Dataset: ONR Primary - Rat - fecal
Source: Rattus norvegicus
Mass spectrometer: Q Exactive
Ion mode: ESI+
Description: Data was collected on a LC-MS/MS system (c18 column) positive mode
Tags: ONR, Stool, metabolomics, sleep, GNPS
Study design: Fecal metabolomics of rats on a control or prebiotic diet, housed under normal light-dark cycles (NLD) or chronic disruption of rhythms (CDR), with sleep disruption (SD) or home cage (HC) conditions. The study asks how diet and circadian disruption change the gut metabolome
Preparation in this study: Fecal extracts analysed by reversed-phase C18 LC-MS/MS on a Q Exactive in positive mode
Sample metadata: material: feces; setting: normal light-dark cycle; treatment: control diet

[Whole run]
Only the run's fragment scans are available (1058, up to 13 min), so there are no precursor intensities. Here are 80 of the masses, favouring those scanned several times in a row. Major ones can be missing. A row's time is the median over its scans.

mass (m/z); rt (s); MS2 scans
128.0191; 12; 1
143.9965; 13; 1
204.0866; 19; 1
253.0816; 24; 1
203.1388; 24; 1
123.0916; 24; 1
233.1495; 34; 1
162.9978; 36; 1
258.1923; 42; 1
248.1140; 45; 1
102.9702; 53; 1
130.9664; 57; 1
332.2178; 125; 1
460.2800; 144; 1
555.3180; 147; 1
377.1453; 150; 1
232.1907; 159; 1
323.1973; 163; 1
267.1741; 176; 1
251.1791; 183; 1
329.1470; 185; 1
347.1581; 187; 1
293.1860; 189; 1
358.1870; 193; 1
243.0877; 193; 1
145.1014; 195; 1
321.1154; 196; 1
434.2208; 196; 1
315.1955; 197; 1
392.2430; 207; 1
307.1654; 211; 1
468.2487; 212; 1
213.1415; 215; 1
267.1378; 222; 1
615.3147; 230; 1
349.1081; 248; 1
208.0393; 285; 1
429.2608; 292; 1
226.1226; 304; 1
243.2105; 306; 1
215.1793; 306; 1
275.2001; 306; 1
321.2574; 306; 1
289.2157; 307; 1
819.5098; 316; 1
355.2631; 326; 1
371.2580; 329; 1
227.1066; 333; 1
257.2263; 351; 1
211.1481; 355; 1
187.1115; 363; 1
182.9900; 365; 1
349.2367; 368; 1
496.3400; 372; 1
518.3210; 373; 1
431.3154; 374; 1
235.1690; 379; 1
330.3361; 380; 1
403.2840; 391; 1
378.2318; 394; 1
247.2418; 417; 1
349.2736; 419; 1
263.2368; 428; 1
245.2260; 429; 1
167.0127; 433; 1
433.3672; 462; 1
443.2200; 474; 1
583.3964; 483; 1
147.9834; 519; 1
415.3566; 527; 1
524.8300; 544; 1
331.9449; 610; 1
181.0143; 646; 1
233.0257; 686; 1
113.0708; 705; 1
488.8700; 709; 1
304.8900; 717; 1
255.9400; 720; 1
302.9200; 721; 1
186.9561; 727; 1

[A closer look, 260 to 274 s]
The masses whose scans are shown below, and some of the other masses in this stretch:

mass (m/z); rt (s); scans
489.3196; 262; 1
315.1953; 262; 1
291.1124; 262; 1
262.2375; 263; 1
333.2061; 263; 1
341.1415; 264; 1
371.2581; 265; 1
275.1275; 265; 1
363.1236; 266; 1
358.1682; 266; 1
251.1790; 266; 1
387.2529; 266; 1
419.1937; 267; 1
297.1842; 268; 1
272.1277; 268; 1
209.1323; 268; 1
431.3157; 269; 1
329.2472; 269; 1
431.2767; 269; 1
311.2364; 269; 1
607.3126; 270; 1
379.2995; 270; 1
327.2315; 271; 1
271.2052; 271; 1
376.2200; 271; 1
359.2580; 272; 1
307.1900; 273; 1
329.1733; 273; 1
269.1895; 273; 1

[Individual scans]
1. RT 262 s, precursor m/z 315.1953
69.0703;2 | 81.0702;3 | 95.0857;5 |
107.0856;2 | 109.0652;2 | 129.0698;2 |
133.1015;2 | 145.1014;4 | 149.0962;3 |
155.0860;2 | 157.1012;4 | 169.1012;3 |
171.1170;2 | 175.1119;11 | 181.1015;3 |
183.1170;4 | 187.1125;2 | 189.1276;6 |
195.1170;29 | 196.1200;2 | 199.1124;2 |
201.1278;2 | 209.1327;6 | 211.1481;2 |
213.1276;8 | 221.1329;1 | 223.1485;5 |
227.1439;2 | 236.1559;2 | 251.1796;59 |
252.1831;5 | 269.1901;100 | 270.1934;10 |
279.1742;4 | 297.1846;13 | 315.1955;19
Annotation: Ion formula C20H27O3+; adduct and structure open. Class: Prenol lipids.
Annotated peaks:
- m/z 95.0857 C7H11+
- m/z 145.1014 C11H13+ (C9H14O3 lost)
- m/z 175.1119 C12H15O+ (C8H12O2 lost)
- m/z 189.1276 C13H17O+ (C7H10O2 lost)
- m/z 195.1170 C15H15+ (C5H12O3 lost)
- m/z 209.1327 C16H17+ (C4H10O3 lost)
- m/z 213.1276 C15H17O+ (C5H10O2 lost)
- m/z 223.1485 C17H19+ (C3H8O3 lost)
- m/z 251.1796 C19H23+ (CH2O2 + H2O lost)
- m/z 269.1901 C19H25O+ (CH2O2 lost)
- m/z 279.1742 C20H23O+ (2 H2O lost)
- m/z 297.1846 C20H25O2+ (H2O lost)
- m/z 315.1955 C20H27O3+ precursor

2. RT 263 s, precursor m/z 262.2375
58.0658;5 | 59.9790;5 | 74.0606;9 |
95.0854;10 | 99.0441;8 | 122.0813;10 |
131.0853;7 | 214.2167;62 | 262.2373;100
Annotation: Best ion formula, uncertain: C14H32NO3+.
Annotated peaks:
- m/z 58.0658 C3H8N+
- m/z 74.0606 C3H8NO+ (C11H24O2 lost)
- m/z 95.0854 C7H11+
- m/z 99.0441 C5H7O2+
- m/z 122.0813 C4H12NO3+ (C10H20 lost)
- m/z 214.2167 C13H28NO+ (CH4O2 lost)
- m/z 262.2373 C14H32NO3+ precursor

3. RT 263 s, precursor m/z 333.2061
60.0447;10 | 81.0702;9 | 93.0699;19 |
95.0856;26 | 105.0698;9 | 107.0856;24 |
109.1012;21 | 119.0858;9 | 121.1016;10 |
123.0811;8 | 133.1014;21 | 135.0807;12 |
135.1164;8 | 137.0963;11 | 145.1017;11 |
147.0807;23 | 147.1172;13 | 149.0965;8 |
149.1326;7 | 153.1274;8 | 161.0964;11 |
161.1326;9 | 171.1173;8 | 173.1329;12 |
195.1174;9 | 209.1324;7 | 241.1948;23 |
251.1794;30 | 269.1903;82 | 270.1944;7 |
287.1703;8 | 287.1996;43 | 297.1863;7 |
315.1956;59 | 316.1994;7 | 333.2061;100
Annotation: Ion C20H29O4+, likely [M+H]+ of C20H28O4; structure open.
Annotated peaks:
- m/z 81.0702 C6H9+
- m/z 93.0699 C7H9+
- m/z 95.0856 C7H11+
- m/z 105.0698 C8H9+
- m/z 107.0856 C8H11+
- m/z 109.1012 C8H13+
- m/z 119.0858 C9H11+
- m/z 121.1016 C9H13+
- m/z 123.0811 C8H11O+
- m/z 133.1014 C10H13+
- m/z 135.0807 C9H11O+ (C11H18O3 lost)
- m/z 135.1164 C10H15+ (C10H14O4 lost)
- m/z 137.0963 C9H13O+ (C11H16O3 lost)
- m/z 145.1017 C11H13+ (C9H16O4 lost)
- m/z 147.0807 C10H11O+ (C10H18O3 lost)
- m/z 147.1172 C11H15+ (C9H14O4 lost)
- m/z 149.0965 C10H13O+ (C10H16O3 lost)
- m/z 149.1326 C11H17+ (C9H12O4 lost)
- m/z 153.1274 C10H17O+ (C10H12O3 lost)
- m/z 161.0964 C11H13O+ (C9H16O3 lost)
- m/z 161.1326 C12H17+ (C8H12O4 lost)
- m/z 171.1173 C13H15+ (C7H14O4 lost)
- m/z 173.1329 C13H17+ (C7H12O4 lost)
- m/z 241.1948 C18H25+ (C2H4O4 lost)
- m/z 251.1794 C19H23+
- m/z 269.1903 C19H25O+ (CH2O2 + H2O lost)
- m/z 287.1996 C19H27O2+ (CH2O2 lost)
- m/z 297.1863 C20H25O2+ (2 H2O lost)
- m/z 315.1956 C20H27O3+ (H2O lost)
- m/z 333.2061 C20H29O4+ precursor

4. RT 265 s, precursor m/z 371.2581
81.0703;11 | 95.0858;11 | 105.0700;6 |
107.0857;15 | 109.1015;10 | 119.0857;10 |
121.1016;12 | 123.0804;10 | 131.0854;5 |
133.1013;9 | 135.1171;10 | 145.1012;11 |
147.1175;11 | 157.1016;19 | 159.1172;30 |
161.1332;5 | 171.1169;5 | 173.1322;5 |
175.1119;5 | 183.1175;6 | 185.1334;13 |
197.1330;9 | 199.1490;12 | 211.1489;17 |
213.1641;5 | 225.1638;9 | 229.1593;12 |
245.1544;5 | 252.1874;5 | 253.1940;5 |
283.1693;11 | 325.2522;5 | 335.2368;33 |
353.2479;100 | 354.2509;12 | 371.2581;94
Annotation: Ion formula C24H35O3+; adduct and structure open. Class: Steroids and steroid derivatives.
Annotated peaks:
- m/z 81.0703 C6H9+
- m/z 95.0858 C7H11+
- m/z 105.0700 C8H9+
- m/z 107.0857 C8H11+
- m/z 109.1015 C8H13+
- m/z 119.0857 C9H11+
- m/z 121.1016 C9H13+
- m/z 123.0804 C8H11O+
- m/z 131.0854 C10H11+
- m/z 133.1013 C10H13+
- m/z 135.1171 C10H15+
- m/z 145.1012 C11H13+
- m/z 147.1175 C11H15+
- m/z 157.1016 C12H13+
- m/z 159.1172 C12H15+
- m/z 161.1332 C12H17+
- m/z 171.1169 C13H15+
- m/z 173.1322 C13H17+ (C11H18O3 lost)
- m/z 175.1119 C12H15O+ (C12H20O2 lost)
- m/z 183.1175 C14H15+ (C10H20O3 lost)
- m/z 185.1334 C14H17+ (C10H18O3 lost)
- m/z 197.1330 C15H17+ (C9H18O3 lost)
- m/z 199.1490 C15H19+ (C9H16O3 lost)
- m/z 211.1489 C16H19+ (C8H16O3 lost)
- m/z 213.1641 C16H21+ (C8H14O3 lost)
- m/z 225.1638 C17H21+ (C7H14O3 lost)
- m/z 229.1593 C16H21O+ (C8H14O2 lost)
- m/z 245.1544 C16H21O2+ (C8H14O lost)
- m/z 283.1693 C19H23O2+ (C5H12O lost)
- m/z 325.2522 C23H33O+ (CH2O2 lost)
- m/z 335.2368 C24H31O+ (2 H2O lost)
- m/z 353.2479 C24H33O2+ (H2O lost)
- m/z 371.2581 C24H35O3+ precursor

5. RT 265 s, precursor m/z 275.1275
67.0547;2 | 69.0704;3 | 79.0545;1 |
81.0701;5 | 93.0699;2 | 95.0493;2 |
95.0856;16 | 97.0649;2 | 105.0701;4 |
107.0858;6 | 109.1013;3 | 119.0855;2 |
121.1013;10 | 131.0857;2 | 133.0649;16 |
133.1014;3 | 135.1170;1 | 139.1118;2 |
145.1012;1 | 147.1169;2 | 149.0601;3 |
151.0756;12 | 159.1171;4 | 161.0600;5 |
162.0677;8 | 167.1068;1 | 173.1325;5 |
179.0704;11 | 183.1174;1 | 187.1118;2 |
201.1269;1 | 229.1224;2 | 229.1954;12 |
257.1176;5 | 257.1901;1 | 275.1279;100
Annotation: Ion formula C16H19O4+; adduct and structure open.
Annotated peaks:
- m/z 67.0547 C5H7+
- m/z 69.0704 C5H9+
- m/z 79.0545 C6H7+ (C10H12O4 lost)
- m/z 81.0701 C6H9+ (C10H10O4 lost)
- m/z 93.0699 C7H9+ (C9H10O4 lost)
- m/z 95.0493 C6H7O+ (C10H12O3 lost)
- m/z 95.0856 C7H11+ (C9H8O4 lost)
- m/z 97.0649 C6H9O+ (C10H10O3 lost)
- m/z 105.0701 C8H9+ (C8H10O4 lost)
- m/z 107.0858 C8H11+ (C8H8O4 lost)
- m/z 109.1013 C8H13+ (C8H6O4 lost)
- m/z 119.0855 C9H11+ (C7H8O4 lost)
- m/z 121.1013 C9H13+ (C7H6O4 lost)
- m/z 131.0857 C10H11+ (C6H8O4 lost)
- m/z 133.0649 C9H9O+ (C7H10O3 lost)
- m/z 133.1014 C10H13+ (C6H6O4 lost)
- m/z 135.1170 C10H15+ (C6H4O4 lost)
- m/z 139.1118 C9H15O+ (C7H4O3 lost)
- m/z 145.1012 C11H13+ (C5H6O4 lost)
- m/z 147.1169 C11H15+ (C5H4O4 lost)
- m/z 149.0601 C9H9O2+ (C7H10O2 lost)
- m/z 151.0756 C9H11O2+ (C7H8O2 lost)
- m/z 159.1171 C12H15+ (C4H4O4 lost)
- m/z 161.0600 C10H9O2+ (C6H10O2 lost)
- m/z 162.0677 C10H10O2+•
- m/z 167.1068 C10H15O2+ (C6H4O2 lost)
- m/z 173.1325 C13H17+ (C3H2O4 lost)
- m/z 179.0704 C10H11O3+ (C6H8O lost)
- m/z 183.1174 C14H15+ (C2H4O4 lost)
- m/z 187.1118 C13H15O+ (C3H4O3 lost)
- m/z 201.1269 C14H17O+ (C2H2O3 lost)
- m/z 229.1224 C15H17O2+ (CH2O2 lost)
- m/z 257.1176 C16H17O3+ (H2O lost)
- m/z 275.1279 C16H19O4+ precursor

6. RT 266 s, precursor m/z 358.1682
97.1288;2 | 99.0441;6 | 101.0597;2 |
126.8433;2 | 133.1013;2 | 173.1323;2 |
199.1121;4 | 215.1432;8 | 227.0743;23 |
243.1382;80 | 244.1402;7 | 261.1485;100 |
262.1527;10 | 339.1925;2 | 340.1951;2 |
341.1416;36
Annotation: Ion formula C17H28NO5S+; adduct and structure open.
Annotated peaks:
- m/z 99.0441 C5H7O2+
- m/z 215.1432 C15H19O+
- m/z 227.0743 C11H15O3S+ (C6H13NO2 lost)
- m/z 243.1382 C16H19O2+
- m/z 261.1485 C16H21O3+
- m/z 341.1416 C17H25O5S+ (NH3 lost)

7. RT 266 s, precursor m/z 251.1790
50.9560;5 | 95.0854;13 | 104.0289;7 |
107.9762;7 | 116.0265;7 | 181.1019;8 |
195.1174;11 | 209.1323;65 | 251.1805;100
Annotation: Ion formula C19H23+; adduct and structure open.
Annotated peaks:
- m/z 95.0854 C7H11+ (C12H12 lost)
- m/z 181.1019 C14H13+ (C5H10 lost)
- m/z 195.1174 C15H15+ (C4H8 lost)
- m/z 209.1323 C16H17+ (C3H6 lost)
- m/z 251.1805 C19H23+ precursor

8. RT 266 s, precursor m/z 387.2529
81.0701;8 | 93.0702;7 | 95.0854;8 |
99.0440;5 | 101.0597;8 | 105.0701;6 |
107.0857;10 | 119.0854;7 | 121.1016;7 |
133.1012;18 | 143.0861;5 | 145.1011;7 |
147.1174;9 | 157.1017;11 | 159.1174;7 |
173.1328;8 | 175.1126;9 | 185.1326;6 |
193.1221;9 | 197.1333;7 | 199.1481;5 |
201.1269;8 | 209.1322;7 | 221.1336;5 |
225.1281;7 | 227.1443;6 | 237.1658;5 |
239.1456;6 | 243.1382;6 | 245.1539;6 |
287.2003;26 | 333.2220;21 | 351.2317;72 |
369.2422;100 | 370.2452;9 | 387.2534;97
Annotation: Level 3: related to the [M+H-H2O]+ ion of a known compound, CC(CCC(=O)O)C1CCC2C3CC(=O)C4CC(O)CCC4(C)C3CCC12C, with +O -H2 (+13.9793 Da). That gives C24H35O4+. Treat the relationship as a lead only.
Annotated peaks:
- m/z 95.0854 C7H11+
- m/z 105.0701 C8H9+
- m/z 107.0857 C8H11+
- m/z 119.0854 C9H11+
- m/z 121.1016 C9H13+
- m/z 133.1012 C10H13+
- m/z 145.1011 C11H13+
- m/z 147.1174 C11H15+
- m/z 157.1017 C12H13+
- m/z 159.1174 C12H15+
- m/z 173.1328 C13H17+
- m/z 175.1126 C12H15O+
- m/z 185.1326 C14H17+
- m/z 197.1333 C15H17+ (C9H18O4 lost)
- m/z 199.1481 C15H19+ (C9H16O4 lost)
- m/z 201.1269 C14H17O+ (C10H18O3 lost)
- m/z 225.1281 C16H17O+ (C8H18O3 lost)
- m/z 243.1382 C16H19O2+ (C8H16O2 lost)
- m/z 245.1539 C16H21O2+ (C8H14O2 lost)
- m/z 333.2220 C24H29O+ (3 H2O lost)
- m/z 351.2317 C24H31O2+ (2 H2O lost)
- m/z 369.2422 C24H33O3+ (H2O lost)
- m/z 387.2534 C24H35O4+ precursor

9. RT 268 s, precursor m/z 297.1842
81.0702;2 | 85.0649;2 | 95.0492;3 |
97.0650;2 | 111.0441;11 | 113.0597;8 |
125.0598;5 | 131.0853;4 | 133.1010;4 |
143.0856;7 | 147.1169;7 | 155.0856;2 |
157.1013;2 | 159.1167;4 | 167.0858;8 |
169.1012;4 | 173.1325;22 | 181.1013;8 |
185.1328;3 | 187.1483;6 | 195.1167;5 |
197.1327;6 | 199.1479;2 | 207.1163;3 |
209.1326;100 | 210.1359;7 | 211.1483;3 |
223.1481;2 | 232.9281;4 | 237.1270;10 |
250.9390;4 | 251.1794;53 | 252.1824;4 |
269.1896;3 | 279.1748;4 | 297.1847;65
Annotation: Appears at about the same time as scan 3, and the two masses fit one molecule, C20H28O4, as [M+H]+ there and [M+H-2H2O]+ here. So this ion is probably C20H25O2+.
Candidates for C20H24O2 [M+H]+, with the chance of each:
- CC(C)c1ccc2c(c1)CCC1C3=C(CCC21C)C(=O)OC3, p=0.44
- other, p=0.56
Annotated peaks:
- m/z 111.0441 C6H7O2+ (C14H18 lost)
- m/z 113.0597 C6H9O2+ (C14H16 lost)
- m/z 125.0598 C7H9O2+ (C13H16 lost)
- m/z 143.0856 C11H11+ (C9H14O2 lost)
- m/z 147.1169 C11H15+ (C9H10O2 lost)
- m/z 167.0858 C13H11+ (C7H14O2 lost)
- m/z 169.1012 C13H13+ (C7H12O2 lost)
- m/z 173.1325 C13H17+ (C7H8O2 lost)
- m/z 181.1013 C14H13+ (C6H12O2 lost)
- m/z 187.1483 C14H19+ (C6H6O2 lost)
- m/z 195.1167 C15H15+ (C5H10O2 lost)
- m/z 197.1327 C15H17+ (C5H8O2 lost)
- m/z 209.1326 C16H17+ (C4H8O2 lost)
- m/z 237.1270 C17H17O+ (C3H8O lost)
- m/z 251.1794 C19H23+ (CH2O2 lost)
- m/z 279.1748 C20H23O+ (H2O lost)
- m/z 297.1847 C20H25O2+ precursor

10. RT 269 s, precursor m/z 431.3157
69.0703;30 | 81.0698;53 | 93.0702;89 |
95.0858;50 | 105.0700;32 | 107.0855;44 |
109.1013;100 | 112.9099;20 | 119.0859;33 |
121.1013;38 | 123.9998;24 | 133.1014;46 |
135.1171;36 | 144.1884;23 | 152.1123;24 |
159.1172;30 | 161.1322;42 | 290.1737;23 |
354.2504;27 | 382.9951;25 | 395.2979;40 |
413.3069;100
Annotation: Ion formula C27H43O4+; adduct and structure open.
Candidates for C27H42O4 [M+H]+, with the chance of each:
- CC1=C(CCC(C)CO)OC2CC3C4CCC5CC(O)CCC5(C)C4CC(=O)C3(C)C12, p=0.05
- 3beta-hydroxycholest-5-en-7-one-26-oate, CC(CCCC(C)C1CCC2C3C(=O)C=C4CC(O)CCC4(C)C3CCC12C)C(=O)O, p=0.04
- Hecogenin, CC1CCC2(OC1)OC1CC3C4CCC5CC(O)CCC5(C)C4CC(=O)C3(C)C1C2C, p=0.04
- other, p=0.87
Annotated peaks:
- m/z 69.0703 C5H9+
- m/z 81.0698 C6H9+
- m/z 93.0702 C7H9+
- m/z 95.0858 C7H11+
- m/z 105.0700 C8H9+
- m/z 107.0855 C8H11+
- m/z 109.1013 C8H13+
- m/z 119.0859 C9H11+
- m/z 121.1013 C9H13+
- m/z 133.1014 C10H13+
- m/z 135.1171 C10H15+
- m/z 159.1172 C12H15+
- m/z 161.1322 C12H17+
- m/z 413.3069 C27H41O3+ (H2O lost)

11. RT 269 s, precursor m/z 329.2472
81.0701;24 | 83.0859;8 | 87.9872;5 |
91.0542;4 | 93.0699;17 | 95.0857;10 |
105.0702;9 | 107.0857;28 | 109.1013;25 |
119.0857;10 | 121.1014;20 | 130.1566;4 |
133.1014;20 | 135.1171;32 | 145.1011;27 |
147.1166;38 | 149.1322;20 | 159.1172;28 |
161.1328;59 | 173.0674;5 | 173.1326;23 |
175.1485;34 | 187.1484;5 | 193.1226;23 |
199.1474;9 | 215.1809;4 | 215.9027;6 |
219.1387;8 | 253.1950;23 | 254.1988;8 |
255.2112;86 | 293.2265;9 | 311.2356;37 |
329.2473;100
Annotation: Ion formula C22H33O2+; adduct and structure open. Class: Steroids and steroid derivatives.
Annotated peaks:
- m/z 81.0701 C6H9+
- m/z 83.0859 C6H11+
- m/z 91.0542 C7H7+
- m/z 93.0699 C7H9+
- m/z 95.0857 C7H11+
- m/z 105.0702 C8H9+
- m/z 107.0857 C8H11+
- m/z 109.1013 C8H13+
- m/z 119.0857 C9H11+
- m/z 121.1014 C9H13+
- m/z 133.1014 C10H13+ (C12H20O2 lost)
- m/z 135.1171 C10H15+ (C12H18O2 lost)
- m/z 145.1011 C11H13+ (C11H20O2 lost)
- m/z 147.1166 C11H15+ (C11H18O2 lost)
- m/z 149.1322 C11H17+ (C11H16O2 lost)
- m/z 159.1172 C12H15+ (C10H18O2 lost)
- m/z 161.1328 C12H17+ (C10H16O2 lost)
- m/z 173.1326 C13H17+ (C9H16O2 lost)
- m/z 175.1485 C13H19+ (C9H14O2 lost)
- m/z 187.1484 C14H19+ (C8H14O2 lost)
- m/z 193.1226 C12H17O2+ (C10H16 lost)
- m/z 199.1474 C15H19+ (C7H14O2 lost)
- m/z 219.1387 C14H19O2+ (C8H14 lost)
- m/z 253.1950 C19H25+ (C3H8O2 lost)
- m/z 255.2112 C19H27+ (C3H6O2 lost)
- m/z 293.2265 C22H29+ (2 H2O lost)
- m/z 329.2473 C22H33O2+ precursor

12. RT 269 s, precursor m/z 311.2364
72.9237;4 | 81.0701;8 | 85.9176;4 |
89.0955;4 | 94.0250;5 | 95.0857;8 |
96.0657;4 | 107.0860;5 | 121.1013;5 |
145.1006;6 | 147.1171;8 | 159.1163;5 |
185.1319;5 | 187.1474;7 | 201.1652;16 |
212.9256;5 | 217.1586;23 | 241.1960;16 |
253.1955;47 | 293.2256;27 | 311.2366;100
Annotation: Ion formula C22H31O+; adduct and structure open.
Annotated peaks:
- m/z 81.0701 C6H9+
- m/z 89.0955 C5H13O+
- m/z 95.0857 C7H11+
- m/z 107.0860 C8H11+
- m/z 121.1013 C9H13+ (C13H18O lost)
- m/z 145.1006 C11H13+ (C11H18O lost)
- m/z 147.1171 C11H15+ (C11H16O lost)
- m/z 159.1163 C12H15+ (C10H16O lost)
- m/z 185.1319 C14H17+ (C8H14O lost)
- m/z 187.1474 C14H19+ (C8H12O lost)
- m/z 217.1586 C15H21O+ (C7H10 lost)
- m/z 241.1960 C18H25+ (C4H6O lost)
- m/z 253.1955 C19H25+ (C3H6O lost)
- m/z 293.2256 C22H29+ (H2O lost)
- m/z 311.2366 C22H31O+ precursor

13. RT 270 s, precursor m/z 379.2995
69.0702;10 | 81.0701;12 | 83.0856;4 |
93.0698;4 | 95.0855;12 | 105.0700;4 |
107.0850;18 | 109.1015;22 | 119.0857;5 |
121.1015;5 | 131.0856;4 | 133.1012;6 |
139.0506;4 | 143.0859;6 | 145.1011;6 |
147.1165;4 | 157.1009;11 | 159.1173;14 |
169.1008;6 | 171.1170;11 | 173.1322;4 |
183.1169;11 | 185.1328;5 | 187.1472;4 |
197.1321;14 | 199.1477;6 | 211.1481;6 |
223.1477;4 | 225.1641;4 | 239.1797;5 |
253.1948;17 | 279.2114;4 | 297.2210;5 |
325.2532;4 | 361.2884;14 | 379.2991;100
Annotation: Ion formula C27H39O+; adduct and structure open. Class: Steroids and steroid derivatives.
Annotated peaks:
- m/z 69.0702 C5H9+
- m/z 81.0701 C6H9+
- m/z 83.0856 C6H11+
- m/z 93.0698 C7H9+
- m/z 95.0855 C7H11+
- m/z 105.0700 C8H9+
- m/z 107.0850 C8H11+
- m/z 109.1015 C8H13+
- m/z 119.0857 C9H11+
- m/z 121.1015 C9H13+
- m/z 131.0856 C10H11+
- m/z 133.1012 C10H13+
- m/z 143.0859 C11H11+
- m/z 145.1011 C11H13+
- m/z 147.1165 C11H15+
- m/z 157.1009 C12H13+
- m/z 159.1173 C12H15+
- m/z 169.1008 C13H13+
- m/z 171.1170 C13H15+
- m/z 173.1322 C13H17+
- m/z 183.1169 C14H15+ (C13H24O lost)
- m/z 185.1328 C14H17+ (C13H22O lost)
- m/z 197.1321 C15H17+ (C12H22O lost)
- m/z 199.1477 C15H19+ (C12H20O lost)
- m/z 211.1481 C16H19+ (C11H20O lost)
- m/z 223.1477 C17H19+ (C10H20O lost)
- m/z 225.1641 C17H21+ (C10H18O lost)
- m/z 239.1797 C18H23+ (C9H16O lost)
- m/z 253.1948 C19H25+ (C8H14O lost)
- m/z 279.2114 C21H27+ (C6H12O lost)
- m/z 297.2210 C21H29O+ (C6H10 lost)
- m/z 325.2532 C23H33O+ (C4H6 lost)
- m/z 361.2884 C27H37+ (H2O lost)
- m/z 379.2991 C27H39O+ precursor

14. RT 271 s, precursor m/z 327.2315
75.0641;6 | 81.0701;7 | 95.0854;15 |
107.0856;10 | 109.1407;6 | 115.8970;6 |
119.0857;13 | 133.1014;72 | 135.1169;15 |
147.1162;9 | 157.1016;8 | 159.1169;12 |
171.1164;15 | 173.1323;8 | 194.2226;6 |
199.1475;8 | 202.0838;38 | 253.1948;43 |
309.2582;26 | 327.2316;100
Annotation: Ion formula C22H31O2+; adduct and structure open.
Annotated peaks:
- m/z 81.0701 C6H9+
- m/z 95.0854 C7H11+
- m/z 107.0856 C8H11+
- m/z 119.0857 C9H11+
- m/z 133.1014 C10H13+ (C12H18O2 lost)
- m/z 135.1169 C10H15+ (C12H16O2 lost)
- m/z 147.1162 C11H15+ (C11H16O2 lost)
- m/z 157.1016 C12H13+ (C10H18O2 lost)
- m/z 159.1169 C12H15+ (C10H16O2 lost)
- m/z 171.1164 C13H15+ (C9H16O2 lost)
- m/z 173.1323 C13H17+ (C9H14O2 lost)
- m/z 199.1475 C15H19+ (C7H12O2 lost)
- m/z 253.1948 C19H25+ (C3H6O2 lost)
- m/z 327.2316 C22H31O2+ precursor

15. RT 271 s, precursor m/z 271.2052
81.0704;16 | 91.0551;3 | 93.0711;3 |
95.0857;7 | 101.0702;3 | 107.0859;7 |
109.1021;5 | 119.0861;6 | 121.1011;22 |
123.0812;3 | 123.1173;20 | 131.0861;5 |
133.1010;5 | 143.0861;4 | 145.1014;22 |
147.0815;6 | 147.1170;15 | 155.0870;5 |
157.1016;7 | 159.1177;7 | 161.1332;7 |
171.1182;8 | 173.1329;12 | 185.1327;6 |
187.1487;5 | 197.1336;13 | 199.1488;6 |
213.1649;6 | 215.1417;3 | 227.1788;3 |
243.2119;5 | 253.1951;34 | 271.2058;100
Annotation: Ion formula C19H27O+; adduct and structure open.
Annotated peaks:
- m/z 81.0704 C6H9+ (C13H18O lost)
- m/z 91.0551 C7H7+ (C12H20O lost)
- m/z 95.0857 C7H11+ (C12H16O lost)
- m/z 107.0859 C8H11+ (C11H16O lost)
- m/z 109.1021 C8H13+ (C11H14O lost)
- m/z 119.0861 C9H11+ (C10H16O lost)
- m/z 121.1011 C9H13+ (C10H14O lost)
- m/z 123.0812 C8H11O+ (C11H16 lost)
- m/z 123.1173 C9H15+ (C10H12O lost)
- m/z 131.0861 C10H11+ (C9H16O lost)
- m/z 133.1010 C10H13+ (C9H14O lost)
- m/z 143.0861 C11H11+ (C8H16O lost)
- m/z 145.1014 C11H13+ (C8H14O lost)
- m/z 147.0815 C10H11O+ (C9H16 lost)
- m/z 147.1170 C11H15+ (C8H12O lost)
- m/z 157.1016 C12H13+ (C7H14O lost)
- m/z 159.1177 C12H15+ (C7H12O lost)
- m/z 161.1332 C12H17+ (C7H10O lost)
- m/z 173.1329 C13H17+ (C6H10O lost)
- m/z 185.1327 C14H17+ (C5H10O lost)
- m/z 187.1487 C14H19+ (C5H8O lost)
- m/z 199.1488 C15H19+ (C4H8O lost)
- m/z 227.1788 C17H23+ (C2H4O lost)
- m/z 243.2119 C18H27+ (CO lost)
- m/z 253.1951 C19H25+ (H2O lost)
- m/z 271.2058 C19H27O+ precursor

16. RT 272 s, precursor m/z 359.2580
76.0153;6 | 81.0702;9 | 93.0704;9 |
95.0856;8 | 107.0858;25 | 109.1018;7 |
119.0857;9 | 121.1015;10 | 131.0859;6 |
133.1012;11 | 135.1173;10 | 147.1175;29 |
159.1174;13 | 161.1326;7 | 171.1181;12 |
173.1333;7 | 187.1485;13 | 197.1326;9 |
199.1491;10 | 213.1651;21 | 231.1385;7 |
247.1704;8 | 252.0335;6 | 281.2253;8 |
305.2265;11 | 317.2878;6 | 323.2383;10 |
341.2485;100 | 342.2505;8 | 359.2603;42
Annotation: Ion formula C23H35O3+; adduct and structure open.
Annotated peaks:
- m/z 81.0702 C6H9+
- m/z 93.0704 C7H9+
- m/z 95.0856 C7H11+
- m/z 107.0858 C8H11+
- m/z 109.1018 C8H13+
- m/z 119.0857 C9H11+
- m/z 121.1015 C9H13+
- m/z 131.0859 C10H11+
- m/z 133.1012 C10H13+
- m/z 135.1173 C10H15+
- m/z 147.1175 C11H15+
- m/z 159.1174 C12H15+
- m/z 161.1326 C12H17+ (C11H18O3 lost)
- m/z 173.1333 C13H17+ (C10H18O3 lost)
- m/z 187.1485 C14H19+ (C9H16O3 lost)
- m/z 197.1326 C15H17+ (C8H18O3 lost)
- m/z 199.1491 C15H19+ (C8H16O3 lost)
- m/z 231.1385 C15H19O2+ (C8H16O lost)
- m/z 247.1704 C16H23O2+ (C7H12O lost)
- m/z 281.2253 C21H29+ (C2H6O3 lost)
- m/z 305.2265 C23H29+ (3 H2O lost)
- m/z 323.2383 C23H31O+ (2 H2O lost)
- m/z 341.2485 C23H33O2+ (H2O lost)
- m/z 359.2603 C23H35O3+ precursor

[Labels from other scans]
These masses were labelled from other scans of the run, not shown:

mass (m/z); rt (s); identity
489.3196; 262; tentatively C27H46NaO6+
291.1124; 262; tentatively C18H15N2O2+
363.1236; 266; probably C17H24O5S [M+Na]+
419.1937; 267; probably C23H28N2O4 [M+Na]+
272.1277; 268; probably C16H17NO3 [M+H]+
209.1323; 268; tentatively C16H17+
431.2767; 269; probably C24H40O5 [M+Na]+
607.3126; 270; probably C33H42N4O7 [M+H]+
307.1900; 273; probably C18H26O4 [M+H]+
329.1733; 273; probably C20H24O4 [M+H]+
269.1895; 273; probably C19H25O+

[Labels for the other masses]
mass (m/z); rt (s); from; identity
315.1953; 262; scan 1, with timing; probably [M+H-H2O]+ of the molecule that gives 333.2061 (C20H28O4)
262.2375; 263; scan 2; tentatively C14H32NO3+
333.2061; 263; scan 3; probably C20H28O4 [M+H]+
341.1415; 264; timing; probably [M+H]+ of the molecule that gives 363.1236 (C17H24O5S)
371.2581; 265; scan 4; C24H35O3+
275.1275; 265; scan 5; C16H19O4+
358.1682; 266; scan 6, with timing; probably [M+NH4]+ of the molecule that gives 363.1236 (C17H24O5S)
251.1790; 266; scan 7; C19H23+
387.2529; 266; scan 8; C24H35O4+
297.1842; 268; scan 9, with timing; probably [M+H-2H2O]+ of the molecule that gives 333.2061 (C20H28O4)
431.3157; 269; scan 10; C27H43O4+
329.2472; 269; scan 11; C22H33O2+
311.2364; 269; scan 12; C22H31O+
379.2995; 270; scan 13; C27H39O+
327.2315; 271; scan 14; C22H31O2+
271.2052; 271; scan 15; C19H27O+
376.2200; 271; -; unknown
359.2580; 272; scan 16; C23H35O3+

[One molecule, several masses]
- At 263 s, 3 masses probably come from one molecule, C20H28O4: 333.2061 [M+H]+, 315.1953 [M+H-H2O]+ and 297.1842 [M+H-2H2O]+.
- At 266 s, 3 masses probably come from one molecule, C17H24O5S: 363.1236 [M+Na]+, 341.1415 [M+H]+ and 358.1682 [M+NH4]+.